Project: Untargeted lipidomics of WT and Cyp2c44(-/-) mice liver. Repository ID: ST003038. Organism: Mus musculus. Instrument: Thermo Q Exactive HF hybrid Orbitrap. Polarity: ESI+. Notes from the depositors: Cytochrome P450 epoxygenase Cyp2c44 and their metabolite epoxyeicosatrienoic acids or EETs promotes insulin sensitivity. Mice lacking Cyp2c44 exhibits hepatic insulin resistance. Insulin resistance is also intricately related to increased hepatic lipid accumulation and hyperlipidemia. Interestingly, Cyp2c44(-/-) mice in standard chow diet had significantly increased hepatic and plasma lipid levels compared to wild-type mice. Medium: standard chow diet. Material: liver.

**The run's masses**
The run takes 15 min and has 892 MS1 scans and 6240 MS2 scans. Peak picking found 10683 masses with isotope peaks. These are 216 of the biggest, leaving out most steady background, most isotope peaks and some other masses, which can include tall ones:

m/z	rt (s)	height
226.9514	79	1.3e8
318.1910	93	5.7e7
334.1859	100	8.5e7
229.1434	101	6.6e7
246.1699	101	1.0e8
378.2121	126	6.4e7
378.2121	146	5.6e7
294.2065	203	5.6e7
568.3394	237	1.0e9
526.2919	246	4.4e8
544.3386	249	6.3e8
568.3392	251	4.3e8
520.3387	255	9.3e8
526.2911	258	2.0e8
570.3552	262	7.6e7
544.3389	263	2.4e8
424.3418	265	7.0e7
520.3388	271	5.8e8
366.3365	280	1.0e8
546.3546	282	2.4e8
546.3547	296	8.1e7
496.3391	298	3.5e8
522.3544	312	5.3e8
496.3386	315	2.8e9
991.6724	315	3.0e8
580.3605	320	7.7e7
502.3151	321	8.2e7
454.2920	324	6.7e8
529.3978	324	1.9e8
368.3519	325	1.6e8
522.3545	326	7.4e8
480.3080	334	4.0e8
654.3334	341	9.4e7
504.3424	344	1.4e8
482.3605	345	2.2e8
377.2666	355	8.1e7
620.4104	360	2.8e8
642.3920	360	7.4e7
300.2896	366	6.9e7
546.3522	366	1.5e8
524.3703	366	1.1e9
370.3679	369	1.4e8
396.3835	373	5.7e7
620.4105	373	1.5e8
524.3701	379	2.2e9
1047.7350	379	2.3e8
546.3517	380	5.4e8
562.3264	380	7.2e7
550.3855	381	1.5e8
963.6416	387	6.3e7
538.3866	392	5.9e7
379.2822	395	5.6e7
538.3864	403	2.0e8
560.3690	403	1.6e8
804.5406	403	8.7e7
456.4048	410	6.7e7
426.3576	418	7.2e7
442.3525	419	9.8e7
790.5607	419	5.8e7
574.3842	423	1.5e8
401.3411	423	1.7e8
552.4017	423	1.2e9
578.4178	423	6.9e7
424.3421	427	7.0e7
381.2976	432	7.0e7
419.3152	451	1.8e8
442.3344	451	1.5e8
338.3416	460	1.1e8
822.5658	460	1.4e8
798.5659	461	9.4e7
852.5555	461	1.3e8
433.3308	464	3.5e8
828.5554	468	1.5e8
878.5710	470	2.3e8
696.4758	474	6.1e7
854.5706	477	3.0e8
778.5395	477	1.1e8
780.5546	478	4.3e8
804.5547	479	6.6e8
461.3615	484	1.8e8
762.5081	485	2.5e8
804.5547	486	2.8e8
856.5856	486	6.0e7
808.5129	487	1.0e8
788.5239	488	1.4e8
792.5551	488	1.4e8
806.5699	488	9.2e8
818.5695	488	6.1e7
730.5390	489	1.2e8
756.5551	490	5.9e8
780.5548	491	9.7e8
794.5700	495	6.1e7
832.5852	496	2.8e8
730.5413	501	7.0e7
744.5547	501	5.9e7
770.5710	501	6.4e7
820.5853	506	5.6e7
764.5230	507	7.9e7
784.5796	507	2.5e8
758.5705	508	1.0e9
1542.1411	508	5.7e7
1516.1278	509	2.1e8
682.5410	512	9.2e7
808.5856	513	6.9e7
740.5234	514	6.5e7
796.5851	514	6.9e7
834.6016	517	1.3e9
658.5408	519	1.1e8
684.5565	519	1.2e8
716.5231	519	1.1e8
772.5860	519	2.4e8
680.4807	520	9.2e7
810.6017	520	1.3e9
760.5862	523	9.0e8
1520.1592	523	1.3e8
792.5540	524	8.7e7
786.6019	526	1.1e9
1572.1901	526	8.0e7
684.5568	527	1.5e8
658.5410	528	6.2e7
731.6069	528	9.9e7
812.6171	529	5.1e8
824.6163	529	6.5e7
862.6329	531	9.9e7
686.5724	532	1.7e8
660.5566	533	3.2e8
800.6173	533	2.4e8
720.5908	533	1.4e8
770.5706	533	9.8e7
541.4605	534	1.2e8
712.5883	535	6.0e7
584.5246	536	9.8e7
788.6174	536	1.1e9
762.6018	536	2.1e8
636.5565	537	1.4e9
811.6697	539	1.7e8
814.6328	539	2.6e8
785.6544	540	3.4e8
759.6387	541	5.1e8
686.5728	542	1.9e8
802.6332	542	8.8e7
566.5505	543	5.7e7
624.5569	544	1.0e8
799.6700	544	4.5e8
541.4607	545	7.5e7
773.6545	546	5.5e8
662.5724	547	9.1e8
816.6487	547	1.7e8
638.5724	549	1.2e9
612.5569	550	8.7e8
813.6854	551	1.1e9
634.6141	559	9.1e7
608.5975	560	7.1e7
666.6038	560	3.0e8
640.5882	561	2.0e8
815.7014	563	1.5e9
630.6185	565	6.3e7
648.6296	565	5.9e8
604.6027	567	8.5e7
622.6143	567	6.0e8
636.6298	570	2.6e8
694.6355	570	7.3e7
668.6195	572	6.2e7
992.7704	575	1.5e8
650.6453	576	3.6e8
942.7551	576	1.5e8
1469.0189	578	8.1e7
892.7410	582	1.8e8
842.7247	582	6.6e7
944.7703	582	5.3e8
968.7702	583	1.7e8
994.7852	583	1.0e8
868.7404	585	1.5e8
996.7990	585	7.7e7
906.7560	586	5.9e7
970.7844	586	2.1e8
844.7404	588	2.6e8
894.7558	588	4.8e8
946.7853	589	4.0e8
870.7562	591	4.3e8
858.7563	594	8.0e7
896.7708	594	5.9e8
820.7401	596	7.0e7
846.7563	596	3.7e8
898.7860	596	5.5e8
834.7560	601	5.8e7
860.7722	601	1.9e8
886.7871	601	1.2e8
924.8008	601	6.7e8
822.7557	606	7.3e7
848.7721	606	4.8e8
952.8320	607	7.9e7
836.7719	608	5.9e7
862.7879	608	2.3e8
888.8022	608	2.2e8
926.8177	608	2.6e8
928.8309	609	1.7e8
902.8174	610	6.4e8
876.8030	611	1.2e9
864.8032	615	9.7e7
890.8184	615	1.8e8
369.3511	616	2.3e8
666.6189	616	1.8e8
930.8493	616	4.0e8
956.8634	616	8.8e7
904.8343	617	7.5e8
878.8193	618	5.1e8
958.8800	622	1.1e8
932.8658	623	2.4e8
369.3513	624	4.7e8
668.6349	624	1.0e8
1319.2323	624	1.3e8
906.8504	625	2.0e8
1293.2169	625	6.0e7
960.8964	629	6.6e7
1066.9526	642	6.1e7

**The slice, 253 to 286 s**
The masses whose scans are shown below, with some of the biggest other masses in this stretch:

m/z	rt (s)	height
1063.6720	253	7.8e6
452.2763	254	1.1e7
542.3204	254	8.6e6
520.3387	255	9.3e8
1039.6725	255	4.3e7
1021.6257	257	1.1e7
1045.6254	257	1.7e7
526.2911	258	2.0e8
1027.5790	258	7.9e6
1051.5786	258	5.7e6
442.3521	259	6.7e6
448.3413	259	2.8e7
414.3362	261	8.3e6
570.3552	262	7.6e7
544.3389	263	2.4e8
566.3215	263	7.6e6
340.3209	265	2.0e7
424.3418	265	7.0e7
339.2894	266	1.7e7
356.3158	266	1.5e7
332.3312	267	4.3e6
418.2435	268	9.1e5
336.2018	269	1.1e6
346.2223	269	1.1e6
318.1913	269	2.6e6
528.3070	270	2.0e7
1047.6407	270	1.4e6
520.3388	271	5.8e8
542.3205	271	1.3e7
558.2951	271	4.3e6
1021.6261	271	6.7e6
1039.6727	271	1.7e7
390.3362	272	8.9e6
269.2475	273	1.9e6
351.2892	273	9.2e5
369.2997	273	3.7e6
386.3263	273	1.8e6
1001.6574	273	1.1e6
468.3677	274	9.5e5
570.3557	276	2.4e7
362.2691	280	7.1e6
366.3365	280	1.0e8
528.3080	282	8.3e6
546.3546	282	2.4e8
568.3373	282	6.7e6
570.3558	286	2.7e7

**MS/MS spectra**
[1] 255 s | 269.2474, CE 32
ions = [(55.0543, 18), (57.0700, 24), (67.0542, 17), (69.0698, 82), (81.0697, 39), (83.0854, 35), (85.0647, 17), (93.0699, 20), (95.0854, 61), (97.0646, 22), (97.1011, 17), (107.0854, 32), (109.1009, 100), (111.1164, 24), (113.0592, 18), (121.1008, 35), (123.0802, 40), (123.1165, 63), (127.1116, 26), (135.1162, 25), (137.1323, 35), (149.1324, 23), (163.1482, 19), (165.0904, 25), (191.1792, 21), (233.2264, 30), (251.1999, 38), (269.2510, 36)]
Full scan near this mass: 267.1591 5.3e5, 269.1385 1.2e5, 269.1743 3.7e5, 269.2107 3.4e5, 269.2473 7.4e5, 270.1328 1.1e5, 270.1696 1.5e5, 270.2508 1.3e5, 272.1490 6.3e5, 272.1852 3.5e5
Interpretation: Ion C17H33O2+, likely [M+H]+ of C17H32O2; structure open. (p = 0.83) The spectrum may be mixed.
Peaks: m/z 55.0543 C4H7+; m/z 57.0700 C4H9+; m/z 67.0542 C5H7+; m/z 69.0698 C5H9+; m/z 81.0697 C6H9+; m/z 83.0854 C6H11+; m/z 85.0647 C5H9O+; m/z 93.0699 C7H9+; m/z 95.0854 C7H11+; m/z 97.0646 C6H9O+; m/z 97.1011 C7H13+; m/z 107.0854 C8H11+; m/z 109.1009 C8H13+; m/z 111.1164 C8H15+; m/z 113.0592 C6H9O2+; m/z 127.1116 C8H15O+; m/z 135.1162 C10H15+; m/z 137.1323 C10H17+; m/z 191.1792 C14H23+; m/z 233.2264 C17H29+ loss of 2 H2O
Candidates for C17H32O2 [M+H]+, with the chance of each: CC(O)CC1C(C)(O)CCC2C(C)(C)CCCC21C 0.16; other 0.84

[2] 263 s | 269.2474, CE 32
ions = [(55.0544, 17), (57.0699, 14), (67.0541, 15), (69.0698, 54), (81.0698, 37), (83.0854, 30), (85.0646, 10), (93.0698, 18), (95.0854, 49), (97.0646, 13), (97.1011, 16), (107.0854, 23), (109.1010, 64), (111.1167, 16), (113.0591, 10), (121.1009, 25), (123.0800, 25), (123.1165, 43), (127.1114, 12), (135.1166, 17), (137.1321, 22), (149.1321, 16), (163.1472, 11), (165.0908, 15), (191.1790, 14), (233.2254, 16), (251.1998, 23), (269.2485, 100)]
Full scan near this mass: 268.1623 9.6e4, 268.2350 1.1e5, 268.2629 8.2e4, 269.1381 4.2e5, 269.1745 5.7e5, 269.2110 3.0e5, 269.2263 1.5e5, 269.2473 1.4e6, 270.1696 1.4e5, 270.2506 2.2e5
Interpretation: Ion C17H33O2+, likely [M+H]+ of C17H32O2; structure open. (p = 0.83) The spectrum may be mixed.
Peaks: m/z 55.0544 C4H7+; m/z 57.0699 C4H9+; m/z 67.0541 C5H7+; m/z 69.0698 C5H9+; m/z 81.0698 C6H9+; m/z 83.0854 C6H11+; m/z 85.0646 C5H9O+; m/z 93.0698 C7H9+; m/z 95.0854 C7H11+; m/z 97.0646 C6H9O+; m/z 97.1011 C7H13+; m/z 107.0854 C8H11+; m/z 109.1010 C8H13+; m/z 111.1167 C8H15+; m/z 113.0591 C6H9O2+; m/z 127.1114 C8H15O+; m/z 135.1166 C10H15+; m/z 137.1321 C10H17+; m/z 191.1790 C14H23+; m/z 233.2254 C17H29+ loss of 2 H2O; m/z 269.2485 C17H33O2+ precursor
Candidates for C17H32O2 [M+H]+, with the chance of each: CC(O)CC1C(C)(O)CCC2C(C)(C)CCCC21C 0.16; other 0.84

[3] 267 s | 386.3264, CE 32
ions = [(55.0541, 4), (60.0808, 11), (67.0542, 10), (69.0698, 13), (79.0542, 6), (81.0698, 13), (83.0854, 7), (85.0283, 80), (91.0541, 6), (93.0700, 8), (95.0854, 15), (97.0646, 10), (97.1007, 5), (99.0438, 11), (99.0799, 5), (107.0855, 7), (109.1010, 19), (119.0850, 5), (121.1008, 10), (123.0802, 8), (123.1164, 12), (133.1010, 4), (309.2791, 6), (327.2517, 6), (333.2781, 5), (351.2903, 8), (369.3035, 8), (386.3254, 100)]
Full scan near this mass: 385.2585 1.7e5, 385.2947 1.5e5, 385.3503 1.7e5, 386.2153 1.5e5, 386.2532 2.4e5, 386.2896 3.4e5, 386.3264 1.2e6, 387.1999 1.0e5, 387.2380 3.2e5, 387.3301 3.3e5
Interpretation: [M+H]+ of CAR 15:0, C22H43NO4 (rule-based lipid annotation).
Peaks: m/z 55.0541 C4H7+; m/z 60.0808 C3H10N+; m/z 67.0542 C5H7+; m/z 69.0698 C5H9+; m/z 79.0542 C6H7+; m/z 81.0698 C6H9+; m/z 83.0854 C6H11+; m/z 85.0283 C4H5O2+; m/z 91.0541 C7H7+; m/z 93.0700 C7H9+; m/z 95.0854 C7H11+; m/z 97.0646 C6H9O+; m/z 97.1007 C7H13+; m/z 99.0438 C5H7O2+; m/z 99.0799 C6H11O+; m/z 107.0855 C8H11+; m/z 109.1010 C8H13+; m/z 119.0850 C9H11+; m/z 133.1010 C10H13+; m/z 309.2791 C20H37O2+ loss of C2H7NO2; m/z 327.2517 C19H35O4+ loss of C3H9N; m/z 333.2781 C22H37O2+ loss of 2 H2O + NH3; m/z 351.2903 C22H39O3+ loss of H2O + NH3; m/z 386.3254 C22H44NO4+ precursor

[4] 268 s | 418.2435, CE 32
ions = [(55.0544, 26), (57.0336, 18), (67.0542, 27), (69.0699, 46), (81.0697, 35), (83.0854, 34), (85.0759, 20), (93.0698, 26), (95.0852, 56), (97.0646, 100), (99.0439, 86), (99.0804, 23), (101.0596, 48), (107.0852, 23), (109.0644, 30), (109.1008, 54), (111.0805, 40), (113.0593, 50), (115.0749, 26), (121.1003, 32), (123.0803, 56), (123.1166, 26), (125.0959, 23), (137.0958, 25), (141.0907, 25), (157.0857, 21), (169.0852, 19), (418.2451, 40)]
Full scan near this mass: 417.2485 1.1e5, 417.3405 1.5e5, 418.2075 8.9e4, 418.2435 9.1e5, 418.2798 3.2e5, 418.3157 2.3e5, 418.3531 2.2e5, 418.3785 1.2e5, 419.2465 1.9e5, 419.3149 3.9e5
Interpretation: Best ion formula, uncertain: C20H36NO8+. (p = 0.77) The spectrum may be mixed.
Peaks: m/z 55.0544 C4H7+; m/z 57.0336 C3H5O+; m/z 67.0542 C5H7+; m/z 69.0699 C5H9+; m/z 81.0697 C6H9+; m/z 83.0854 C6H11+; m/z 93.0698 C7H9+; m/z 95.0852 C7H11+; m/z 97.0646 C6H9O+; m/z 99.0439 C5H7O2+; m/z 99.0804 C6H11O+; m/z 101.0596 C5H9O2+; m/z 107.0852 C8H11+; m/z 109.0644 C7H9O+; m/z 109.1008 C8H13+; m/z 111.0805 C7H11O+; m/z 113.0593 C6H9O2+; m/z 115.0749 C6H11O2+; m/z 125.0959 C8H13O+; m/z 137.0958 C9H13O+; m/z 141.0907 C8H13O2+; m/z 157.0857 C8H13O3+; m/z 169.0852 C9H13O3+; m/z 418.2451 C20H36NO8+ precursor

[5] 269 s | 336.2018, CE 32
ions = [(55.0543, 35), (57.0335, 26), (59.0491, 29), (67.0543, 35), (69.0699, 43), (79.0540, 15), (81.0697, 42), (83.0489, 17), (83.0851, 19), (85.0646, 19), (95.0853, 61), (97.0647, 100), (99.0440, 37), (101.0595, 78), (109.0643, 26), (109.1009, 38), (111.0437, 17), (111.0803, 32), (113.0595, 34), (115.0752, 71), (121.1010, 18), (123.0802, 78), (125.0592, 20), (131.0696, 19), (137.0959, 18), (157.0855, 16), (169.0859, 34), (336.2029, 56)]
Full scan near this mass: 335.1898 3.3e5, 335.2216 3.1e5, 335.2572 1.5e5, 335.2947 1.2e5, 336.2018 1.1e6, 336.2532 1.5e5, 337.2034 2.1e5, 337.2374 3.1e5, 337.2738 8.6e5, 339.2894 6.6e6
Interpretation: Ion C15H30NO7+, likely [M+NH4]+ of C15H26O7; structure open. (p = 0.85).
Peaks: m/z 55.0543 C4H7+; m/z 57.0335 C3H5O+; m/z 59.0491 C3H7O+; m/z 67.0543 C5H7+; m/z 69.0699 C5H9+; m/z 79.0540 C6H7+; m/z 81.0697 C6H9+; m/z 83.0489 C5H7O+; m/z 83.0851 C6H11+; m/z 85.0646 C5H9O+; m/z 95.0853 C7H11+; m/z 97.0647 C6H9O+; m/z 99.0440 C5H7O2+; m/z 101.0595 C5H9O2+; m/z 109.0643 C7H9O+; m/z 109.1009 C8H13+; m/z 111.0437 C6H7O2+; m/z 111.0803 C7H11O+; m/z 113.0595 C6H9O2+; m/z 115.0752 C6H11O2+; m/z 125.0592 C7H9O2+; m/z 131.0696 C6H11O3+; m/z 137.0959 C9H13O+; m/z 157.0855 C8H13O3+; m/z 169.0859 C9H13O3+; m/z 336.2029 C15H30NO7+ precursor

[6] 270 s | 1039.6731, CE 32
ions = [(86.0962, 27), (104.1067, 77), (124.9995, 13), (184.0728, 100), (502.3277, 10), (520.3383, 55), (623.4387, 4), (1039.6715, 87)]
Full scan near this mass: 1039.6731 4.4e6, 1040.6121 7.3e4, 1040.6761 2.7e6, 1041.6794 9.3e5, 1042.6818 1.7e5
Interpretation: Best ion formula, uncertain: C52H101N2O14P2+. (p = 0.84). Class: Glycerophospholipids.
Peaks: m/z 86.0962 C5H12N+; m/z 104.1067 C5H14NO+; m/z 124.9995 C2H6O4P+; m/z 184.0728 C5H15NO4P+; m/z 1039.6715 C52H101N2O14P2+ precursor

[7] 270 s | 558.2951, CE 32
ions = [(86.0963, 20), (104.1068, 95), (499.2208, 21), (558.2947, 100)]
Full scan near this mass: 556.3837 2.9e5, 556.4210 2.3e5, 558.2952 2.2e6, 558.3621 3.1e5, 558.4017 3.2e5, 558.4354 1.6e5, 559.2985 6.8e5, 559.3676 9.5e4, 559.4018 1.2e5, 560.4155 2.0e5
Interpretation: Tentatively the lipid LPC 18:2 (C26H50NO7P, [M+K]+). (p = 0.58).
Peaks: m/z 86.0963 C5H12N+; m/z 104.1068 C5H14NO+; m/z 499.2208 C23H41KO7P+ loss of C3H9N; m/z 558.2947 C26H50KNO7P+ precursor

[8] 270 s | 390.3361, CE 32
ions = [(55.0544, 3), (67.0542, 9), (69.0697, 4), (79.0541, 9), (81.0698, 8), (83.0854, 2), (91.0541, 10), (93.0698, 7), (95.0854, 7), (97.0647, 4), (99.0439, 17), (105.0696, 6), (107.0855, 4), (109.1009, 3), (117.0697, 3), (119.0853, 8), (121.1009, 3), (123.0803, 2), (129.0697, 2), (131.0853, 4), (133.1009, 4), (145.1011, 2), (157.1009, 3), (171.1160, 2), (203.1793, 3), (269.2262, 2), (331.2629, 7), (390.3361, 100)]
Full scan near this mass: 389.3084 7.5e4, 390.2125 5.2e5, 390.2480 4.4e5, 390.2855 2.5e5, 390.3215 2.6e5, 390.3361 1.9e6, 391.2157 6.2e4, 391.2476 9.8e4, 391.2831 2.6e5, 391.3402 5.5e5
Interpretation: Probably FA 20:4 ester of choline, C25H44NO2, as [M]+. (p = 0.72).
Peaks: m/z 55.0544 C4H7+; m/z 67.0542 C5H7+; m/z 69.0697 C5H9+; m/z 79.0541 C6H7+; m/z 81.0698 C6H9+; m/z 83.0854 C6H11+; m/z 91.0541 C7H7+; m/z 93.0698 C7H9+; m/z 95.0854 C7H11+; m/z 97.0647 C6H9O+; m/z 99.0439 C5H7O2+; m/z 105.0696 C8H9+; m/z 107.0855 C8H11+; m/z 109.1009 C8H13+; m/z 117.0697 C9H9+; m/z 119.0853 C9H11+; m/z 129.0697 C10H9+; m/z 131.0853 C10H11+; m/z 133.1009 C10H13+; m/z 145.1011 C11H13+; m/z 157.1009 C12H13+; m/z 171.1160 C13H15+; m/z 203.1793 C15H23+; m/z 331.2629 C22H35O2+ loss of C3H9N; m/z 390.3361 C25H44NO2+ precursor

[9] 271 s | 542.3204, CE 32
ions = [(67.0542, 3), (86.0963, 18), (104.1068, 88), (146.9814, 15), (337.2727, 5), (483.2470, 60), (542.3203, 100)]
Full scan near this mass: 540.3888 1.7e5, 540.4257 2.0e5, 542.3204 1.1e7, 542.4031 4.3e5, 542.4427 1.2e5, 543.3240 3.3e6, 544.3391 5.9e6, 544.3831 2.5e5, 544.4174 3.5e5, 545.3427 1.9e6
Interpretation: Appears at about the same time as scan 7, and together they fit one molecule, C26H50NO7P, as [M+K]+ there and [M+Na]+ here. So this ion is probably C26H50NNaO7P+.
Peaks: m/z 86.0963 C5H12N+; m/z 104.1068 C5H14NO+; m/z 146.9814 C2H5NaO4P+; m/z 483.2470 C23H41NaO7P+ loss of C3H9N; m/z 542.3203 C26H50NNaO7P+ precursor

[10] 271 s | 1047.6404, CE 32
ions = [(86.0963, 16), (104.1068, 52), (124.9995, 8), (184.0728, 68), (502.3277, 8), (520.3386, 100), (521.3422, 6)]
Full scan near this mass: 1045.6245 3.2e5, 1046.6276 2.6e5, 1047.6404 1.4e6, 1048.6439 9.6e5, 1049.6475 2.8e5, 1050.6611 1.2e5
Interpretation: Low-mass fragments fit 104.1068 C5H14NO+, 86.0963 C5H12N+. Commonly read as 104.1068 (choline), though other structures fit.

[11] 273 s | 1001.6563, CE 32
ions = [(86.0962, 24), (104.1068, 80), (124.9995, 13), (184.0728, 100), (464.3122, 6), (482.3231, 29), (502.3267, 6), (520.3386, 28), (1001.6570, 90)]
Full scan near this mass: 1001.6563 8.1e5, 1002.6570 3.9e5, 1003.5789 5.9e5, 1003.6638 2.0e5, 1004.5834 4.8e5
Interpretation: Low-mass fragments fit 104.1068 C5H14NO+, 86.0962 C5H12N+. Commonly read as 104.1068 (choline), though other structures fit.

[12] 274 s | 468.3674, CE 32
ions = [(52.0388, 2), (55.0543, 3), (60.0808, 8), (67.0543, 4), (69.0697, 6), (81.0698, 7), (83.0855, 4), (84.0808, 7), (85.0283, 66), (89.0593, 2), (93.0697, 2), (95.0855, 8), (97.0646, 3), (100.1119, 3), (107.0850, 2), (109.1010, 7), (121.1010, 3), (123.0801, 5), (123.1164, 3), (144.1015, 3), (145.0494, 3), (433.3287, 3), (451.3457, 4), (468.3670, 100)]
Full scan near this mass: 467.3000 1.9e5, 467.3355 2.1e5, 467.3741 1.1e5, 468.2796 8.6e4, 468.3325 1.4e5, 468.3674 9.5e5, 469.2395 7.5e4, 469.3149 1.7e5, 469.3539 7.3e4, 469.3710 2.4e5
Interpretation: Level 3: CAR 20:2;O | C27H49NO5 | [M+H]+. The places of the oxygens and of any double bond are not determined.
Peaks: m/z 55.0543 C4H7+; m/z 60.0808 C3H10N+; m/z 67.0543 C5H7+; m/z 69.0697 C5H9+; m/z 81.0698 C6H9+; m/z 83.0855 C6H11+; m/z 84.0808 C5H10N+; m/z 85.0283 C4H5O2+; m/z 95.0855 C7H11+; m/z 97.0646 C6H9O+; m/z 100.1119 C6H14N+; m/z 109.1010 C8H13+; m/z 145.0494 C6H9O4+; m/z 433.3287 C27H45O4+ loss of H2O + NH3; m/z 468.3670 C27H50NO5+ precursor

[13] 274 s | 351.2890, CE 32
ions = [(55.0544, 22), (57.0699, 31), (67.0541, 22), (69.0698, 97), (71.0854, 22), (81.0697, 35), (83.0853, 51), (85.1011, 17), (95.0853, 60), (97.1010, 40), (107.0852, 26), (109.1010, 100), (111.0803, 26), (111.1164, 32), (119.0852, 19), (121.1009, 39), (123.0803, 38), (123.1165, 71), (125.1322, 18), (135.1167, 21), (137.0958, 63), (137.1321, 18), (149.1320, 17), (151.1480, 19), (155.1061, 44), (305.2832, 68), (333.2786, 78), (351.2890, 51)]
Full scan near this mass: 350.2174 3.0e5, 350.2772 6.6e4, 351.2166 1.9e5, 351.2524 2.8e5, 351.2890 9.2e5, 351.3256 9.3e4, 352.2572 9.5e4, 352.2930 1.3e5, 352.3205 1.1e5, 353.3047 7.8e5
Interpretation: Ion formula C22H39O3+; adduct and structure open. (p = 0.97).
Peaks: m/z 55.0544 C4H7+; m/z 57.0699 C4H9+; m/z 67.0541 C5H7+; m/z 69.0698 C5H9+; m/z 71.0854 C5H11+; m/z 81.0697 C6H9+; m/z 83.0853 C6H11+; m/z 85.1011 C6H13+; m/z 95.0853 C7H11+; m/z 97.1010 C7H13+; m/z 107.0852 C8H11+; m/z 109.1010 C8H13+; m/z 111.0803 C7H11O+; m/z 111.1164 C8H15+; m/z 119.0852 C9H11+; m/z 125.1322 C9H17+; m/z 135.1167 C10H15+; m/z 137.0958 C9H13O+; m/z 137.1321 C10H17+; m/z 149.1320 C11H17+; m/z 151.1480 C11H19+; m/z 155.1061 C9H15O2+; m/z 305.2832 C21H37O+ loss of CH2O2; m/z 333.2786 C22H37O2+ loss of H2O; m/z 351.2890 C22H39O3+ precursor

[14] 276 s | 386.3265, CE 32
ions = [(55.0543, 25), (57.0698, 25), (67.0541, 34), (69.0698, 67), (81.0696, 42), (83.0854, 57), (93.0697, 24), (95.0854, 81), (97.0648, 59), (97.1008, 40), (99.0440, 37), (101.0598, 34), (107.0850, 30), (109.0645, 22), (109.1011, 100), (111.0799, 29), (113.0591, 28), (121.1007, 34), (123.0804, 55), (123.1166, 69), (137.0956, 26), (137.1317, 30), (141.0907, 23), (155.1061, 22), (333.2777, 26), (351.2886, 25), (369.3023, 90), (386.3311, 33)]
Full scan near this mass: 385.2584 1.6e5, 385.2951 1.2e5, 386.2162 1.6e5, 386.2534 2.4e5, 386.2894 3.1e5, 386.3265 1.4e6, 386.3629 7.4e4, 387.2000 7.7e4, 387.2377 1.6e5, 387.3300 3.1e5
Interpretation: Ion C22H44NO4+, likely [M+NH4]+ of C22H40O4; structure open. (p = 0.93).
Peaks: m/z 55.0543 C4H7+; m/z 57.0698 C4H9+; m/z 67.0541 C5H7+; m/z 69.0698 C5H9+; m/z 81.0696 C6H9+; m/z 83.0854 C6H11+; m/z 93.0697 C7H9+; m/z 95.0854 C7H11+; m/z 97.0648 C6H9O+; m/z 97.1008 C7H13+; m/z 99.0440 C5H7O2+; m/z 101.0598 C5H9O2+; m/z 107.0850 C8H11+; m/z 109.0645 C7H9O+; m/z 109.1011 C8H13+; m/z 111.0799 C7H11O+; m/z 113.0591 C6H9O2+; m/z 137.0956 C9H13O+; m/z 137.1317 C10H17+; m/z 141.0907 C8H13O2+; m/z 155.1061 C9H15O2+; m/z 333.2777 C22H37O2+ loss of 2 H2O + NH3; m/z 351.2886 C22H39O3+ loss of H2O + NH3

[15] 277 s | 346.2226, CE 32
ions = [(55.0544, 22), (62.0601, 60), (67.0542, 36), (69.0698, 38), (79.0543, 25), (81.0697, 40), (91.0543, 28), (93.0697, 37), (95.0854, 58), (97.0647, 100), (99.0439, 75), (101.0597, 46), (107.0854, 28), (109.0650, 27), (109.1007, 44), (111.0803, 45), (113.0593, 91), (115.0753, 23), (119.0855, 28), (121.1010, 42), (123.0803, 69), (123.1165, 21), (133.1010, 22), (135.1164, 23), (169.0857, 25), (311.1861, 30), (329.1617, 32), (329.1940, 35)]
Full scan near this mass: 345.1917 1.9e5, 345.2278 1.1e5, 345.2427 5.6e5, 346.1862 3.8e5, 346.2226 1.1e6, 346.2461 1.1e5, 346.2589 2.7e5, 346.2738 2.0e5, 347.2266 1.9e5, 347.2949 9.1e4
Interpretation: Ion formula C17H32NO6+; adduct and structure open. (p = 0.97).
Peaks: m/z 55.0544 C4H7+; m/z 67.0542 C5H7+; m/z 69.0698 C5H9+; m/z 79.0543 C6H7+; m/z 81.0697 C6H9+; m/z 91.0543 C7H7+; m/z 93.0697 C7H9+; m/z 95.0854 C7H11+; m/z 97.0647 C6H9O+; m/z 99.0439 C5H7O2+; m/z 101.0597 C5H9O2+; m/z 107.0854 C8H11+; m/z 109.0650 C7H9O+; m/z 109.1007 C8H13+; m/z 111.0803 C7H11O+; m/z 113.0593 C6H9O2+; m/z 115.0753 C6H11O2+; m/z 119.0855 C9H11+; m/z 133.1010 C10H13+; m/z 135.1164 C10H15+; m/z 169.0857 C9H13O3+; m/z 311.1861 C17H27O5+ loss of H2O + NH3; m/z 329.1940 C17H29O6+ loss of NH3

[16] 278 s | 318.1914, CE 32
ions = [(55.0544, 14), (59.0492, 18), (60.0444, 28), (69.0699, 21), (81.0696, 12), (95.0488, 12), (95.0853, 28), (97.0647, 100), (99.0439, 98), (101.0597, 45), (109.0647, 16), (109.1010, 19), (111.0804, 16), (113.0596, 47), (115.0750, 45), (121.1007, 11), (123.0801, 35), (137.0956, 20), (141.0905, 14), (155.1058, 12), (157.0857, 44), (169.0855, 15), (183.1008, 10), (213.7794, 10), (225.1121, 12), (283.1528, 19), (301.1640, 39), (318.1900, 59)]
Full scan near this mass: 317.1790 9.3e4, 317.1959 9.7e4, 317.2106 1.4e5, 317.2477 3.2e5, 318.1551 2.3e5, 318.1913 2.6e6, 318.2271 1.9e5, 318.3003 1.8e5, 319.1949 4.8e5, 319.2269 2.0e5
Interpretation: Ion formula C15H28NO6+; adduct and structure open. (p = 0.97).
Peaks: m/z 55.0544 C4H7+; m/z 59.0492 C3H7O+; m/z 69.0699 C5H9+; m/z 81.0696 C6H9+; m/z 95.0488 C6H7O+; m/z 95.0853 C7H11+; m/z 97.0647 C6H9O+; m/z 99.0439 C5H7O2+; m/z 101.0597 C5H9O2+; m/z 109.0647 C7H9O+; m/z 109.1010 C8H13+; m/z 111.0804 C7H11O+; m/z 113.0596 C6H9O2+; m/z 115.0750 C6H11O2+; m/z 137.0956 C9H13O+; m/z 141.0905 C8H13O2+; m/z 155.1058 C9H15O2+; m/z 157.0857 C8H13O3+; m/z 169.0855 C9H13O3+; m/z 183.1008 C10H15O3+; m/z 225.1121 C12H17O4+; m/z 283.1528 C15H23O5+ loss of H2O + NH3; m/z 301.1640 C15H25O6+ loss of NH3; m/z 318.1900 C15H28NO6+ precursor

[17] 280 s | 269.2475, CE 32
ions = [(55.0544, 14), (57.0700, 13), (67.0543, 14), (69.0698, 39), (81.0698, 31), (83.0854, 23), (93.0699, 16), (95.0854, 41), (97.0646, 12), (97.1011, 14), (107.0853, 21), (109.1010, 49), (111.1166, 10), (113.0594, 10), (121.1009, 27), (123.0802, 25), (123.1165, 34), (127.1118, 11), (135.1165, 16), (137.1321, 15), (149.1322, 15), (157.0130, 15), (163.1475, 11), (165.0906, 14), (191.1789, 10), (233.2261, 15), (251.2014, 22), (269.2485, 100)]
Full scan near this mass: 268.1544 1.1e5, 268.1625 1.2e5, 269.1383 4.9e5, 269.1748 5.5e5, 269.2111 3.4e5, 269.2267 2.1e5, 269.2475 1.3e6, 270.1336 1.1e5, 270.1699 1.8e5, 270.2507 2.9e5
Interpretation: Ion C17H33O2+, likely [M+H]+ of C17H32O2; structure open. (p = 0.82) The spectrum may be mixed.
Peaks: m/z 55.0544 C4H7+; m/z 57.0700 C4H9+; m/z 67.0543 C5H7+; m/z 69.0698 C5H9+; m/z 81.0698 C6H9+; m/z 83.0854 C6H11+; m/z 93.0699 C7H9+; m/z 95.0854 C7H11+; m/z 97.0646 C6H9O+; m/z 97.1011 C7H13+; m/z 107.0853 C8H11+; m/z 109.1010 C8H13+; m/z 111.1166 C8H15+; m/z 113.0594 C6H9O2+; m/z 127.1118 C8H15O+; m/z 135.1165 C10H15+; m/z 137.1321 C10H17+; m/z 191.1789 C14H23+; m/z 233.2261 C17H29+ loss of 2 H2O; m/z 269.2485 C17H33O2+ precursor
Candidates for C17H32O2 [M+H]+, with the chance of each: CC(O)CC1C(C)(O)CCC2C(C)(C)CCCC21C 0.16; other 0.84

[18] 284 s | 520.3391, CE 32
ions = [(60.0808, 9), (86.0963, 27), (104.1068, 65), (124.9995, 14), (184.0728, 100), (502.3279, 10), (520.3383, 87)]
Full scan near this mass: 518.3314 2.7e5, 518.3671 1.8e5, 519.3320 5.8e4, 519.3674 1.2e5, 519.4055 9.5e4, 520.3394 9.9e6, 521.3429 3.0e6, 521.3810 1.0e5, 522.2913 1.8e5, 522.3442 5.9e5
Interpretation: This mass peaks at the same time as that of scan 7, and together they fit one molecule, C26H50NO7P, as [M+K]+ there and [M+H]+ here. lysophosphatidylcholine; LPC 18:2; C26H50NO7P; [M+H]+.
Peaks: m/z 60.0808 C3H10N+; m/z 86.0963 C5H12N+; m/z 104.1068 C5H14NO+; m/z 124.9995 C2H6O4P+; m/z 184.0728 C5H15NO4P+; m/z 502.3279 C26H49NO6P+ loss of H2O; m/z 520.3383 C26H51NO7P+ precursor

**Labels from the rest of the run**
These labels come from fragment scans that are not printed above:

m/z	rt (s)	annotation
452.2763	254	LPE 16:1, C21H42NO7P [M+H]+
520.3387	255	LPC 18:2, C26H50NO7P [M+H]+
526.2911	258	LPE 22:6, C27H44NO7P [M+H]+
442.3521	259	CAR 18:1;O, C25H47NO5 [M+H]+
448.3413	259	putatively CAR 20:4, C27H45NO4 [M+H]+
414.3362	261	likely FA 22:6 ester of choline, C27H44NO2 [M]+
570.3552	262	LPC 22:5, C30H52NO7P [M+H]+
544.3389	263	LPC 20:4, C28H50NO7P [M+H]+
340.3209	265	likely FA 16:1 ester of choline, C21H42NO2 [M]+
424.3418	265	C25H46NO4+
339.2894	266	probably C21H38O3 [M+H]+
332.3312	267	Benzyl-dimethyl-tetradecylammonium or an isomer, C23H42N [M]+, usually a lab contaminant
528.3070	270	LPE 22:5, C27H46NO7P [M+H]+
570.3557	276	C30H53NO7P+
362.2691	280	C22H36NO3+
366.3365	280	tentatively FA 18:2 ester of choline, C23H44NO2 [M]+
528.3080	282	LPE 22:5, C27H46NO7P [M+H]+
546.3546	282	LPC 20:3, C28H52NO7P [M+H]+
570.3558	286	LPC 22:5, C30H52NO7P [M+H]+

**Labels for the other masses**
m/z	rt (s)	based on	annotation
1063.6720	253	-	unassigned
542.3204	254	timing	probably [M+Na]+ of the molecule that gives 520.3387 (LPC 18:2)
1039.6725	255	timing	probably [2M+H]+ of the molecule that gives 520.3387 (LPC 18:2)
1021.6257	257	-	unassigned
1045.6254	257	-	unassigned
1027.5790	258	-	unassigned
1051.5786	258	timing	probably [2M+H]+ of the molecule that gives 526.2911 (LPE 22:6)
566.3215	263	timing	probably [M+Na]+ of the molecule that gives 544.3389 (LPC 20:4)
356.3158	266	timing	probably [M+NH4]+ of the molecule that gives 339.2894 (C21H38O3)
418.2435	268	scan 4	tentatively C20H36NO8+ (the spectrum may be mixed)
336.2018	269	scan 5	probably C15H26O7 [M+NH4]+
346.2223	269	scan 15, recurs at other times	C17H32NO6+ (perhaps background, or a peak's tail)
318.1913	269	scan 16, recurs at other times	C15H28NO6+ (perhaps background, or a peak's tail)
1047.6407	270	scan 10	unassigned
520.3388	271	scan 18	LPC 18:2, C26H50NO7P [M+H]+
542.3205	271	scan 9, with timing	probably [M+Na]+ of the molecule that gives 520.3388 (LPC 18:2)
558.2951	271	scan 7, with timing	probably [M+K]+ of the molecule that gives 520.3388 (LPC 18:2)
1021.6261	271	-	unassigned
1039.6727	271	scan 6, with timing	probably [2M+H]+ of the molecule that gives 520.3388 (LPC 18:2)
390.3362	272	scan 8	likely FA 20:4 ester of choline, C25H44NO2 [M]+
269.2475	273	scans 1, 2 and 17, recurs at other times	probably C17H32O2 [M+H]+ (the spectrum may be mixed) (perhaps background, or a peak's tail)
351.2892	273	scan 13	C22H39O3+
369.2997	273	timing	probably [M+H-NH3]+ of the molecule that gives 386.3263 (CAR 15:0)
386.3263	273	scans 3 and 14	CAR 15:0, C22H43NO4 [M+H]+
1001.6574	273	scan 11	unassigned
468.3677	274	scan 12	CAR 20:2;O, C27H49NO5 [M+H]+
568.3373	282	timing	probably [M+Na]+ of the molecule that gives 546.3546 (LPC 20:3)

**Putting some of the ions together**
- At 255 s, 3 masses probably come from one molecule, LPC 18:2 (C26H50NO7P): 520.3387 [M+H]+, 542.3204 [M+Na]+ and 1039.6725 [2M+H]+.
- At 258 s, 2 masses probably come from one molecule, LPE 22:6 (C27H44NO7P): 526.2911 [M+H]+ and 1051.5786 [2M+H]+.
- At 263 s, 2 masses probably come from one molecule, LPC 20:4 (C28H50NO7P): 544.3389 [M+H]+ and 566.3215 [M+Na]+.
- At 266 s, 2 masses probably come from one molecule, C21H38O3: 339.2894 [M+H]+ and 356.3158 [M+NH4]+.
- At 271 s, 4 masses probably come from one molecule, LPC 18:2 (C26H50NO7P): 520.3388 [M+H]+, 542.3205 [M+Na]+, 558.2951 [M+K]+ and 1039.6727 [2M+H]+.
- At 273 s, 2 masses probably come from one molecule, CAR 15:0 (C22H43NO4): 386.3263 [M+H]+ and 369.2997 [M+H-NH3]+.
- At 282 s, 2 masses probably come from one molecule, LPC 20:3 (C28H52NO7P): 546.3546 [M+H]+ and 568.3373 [M+Na]+.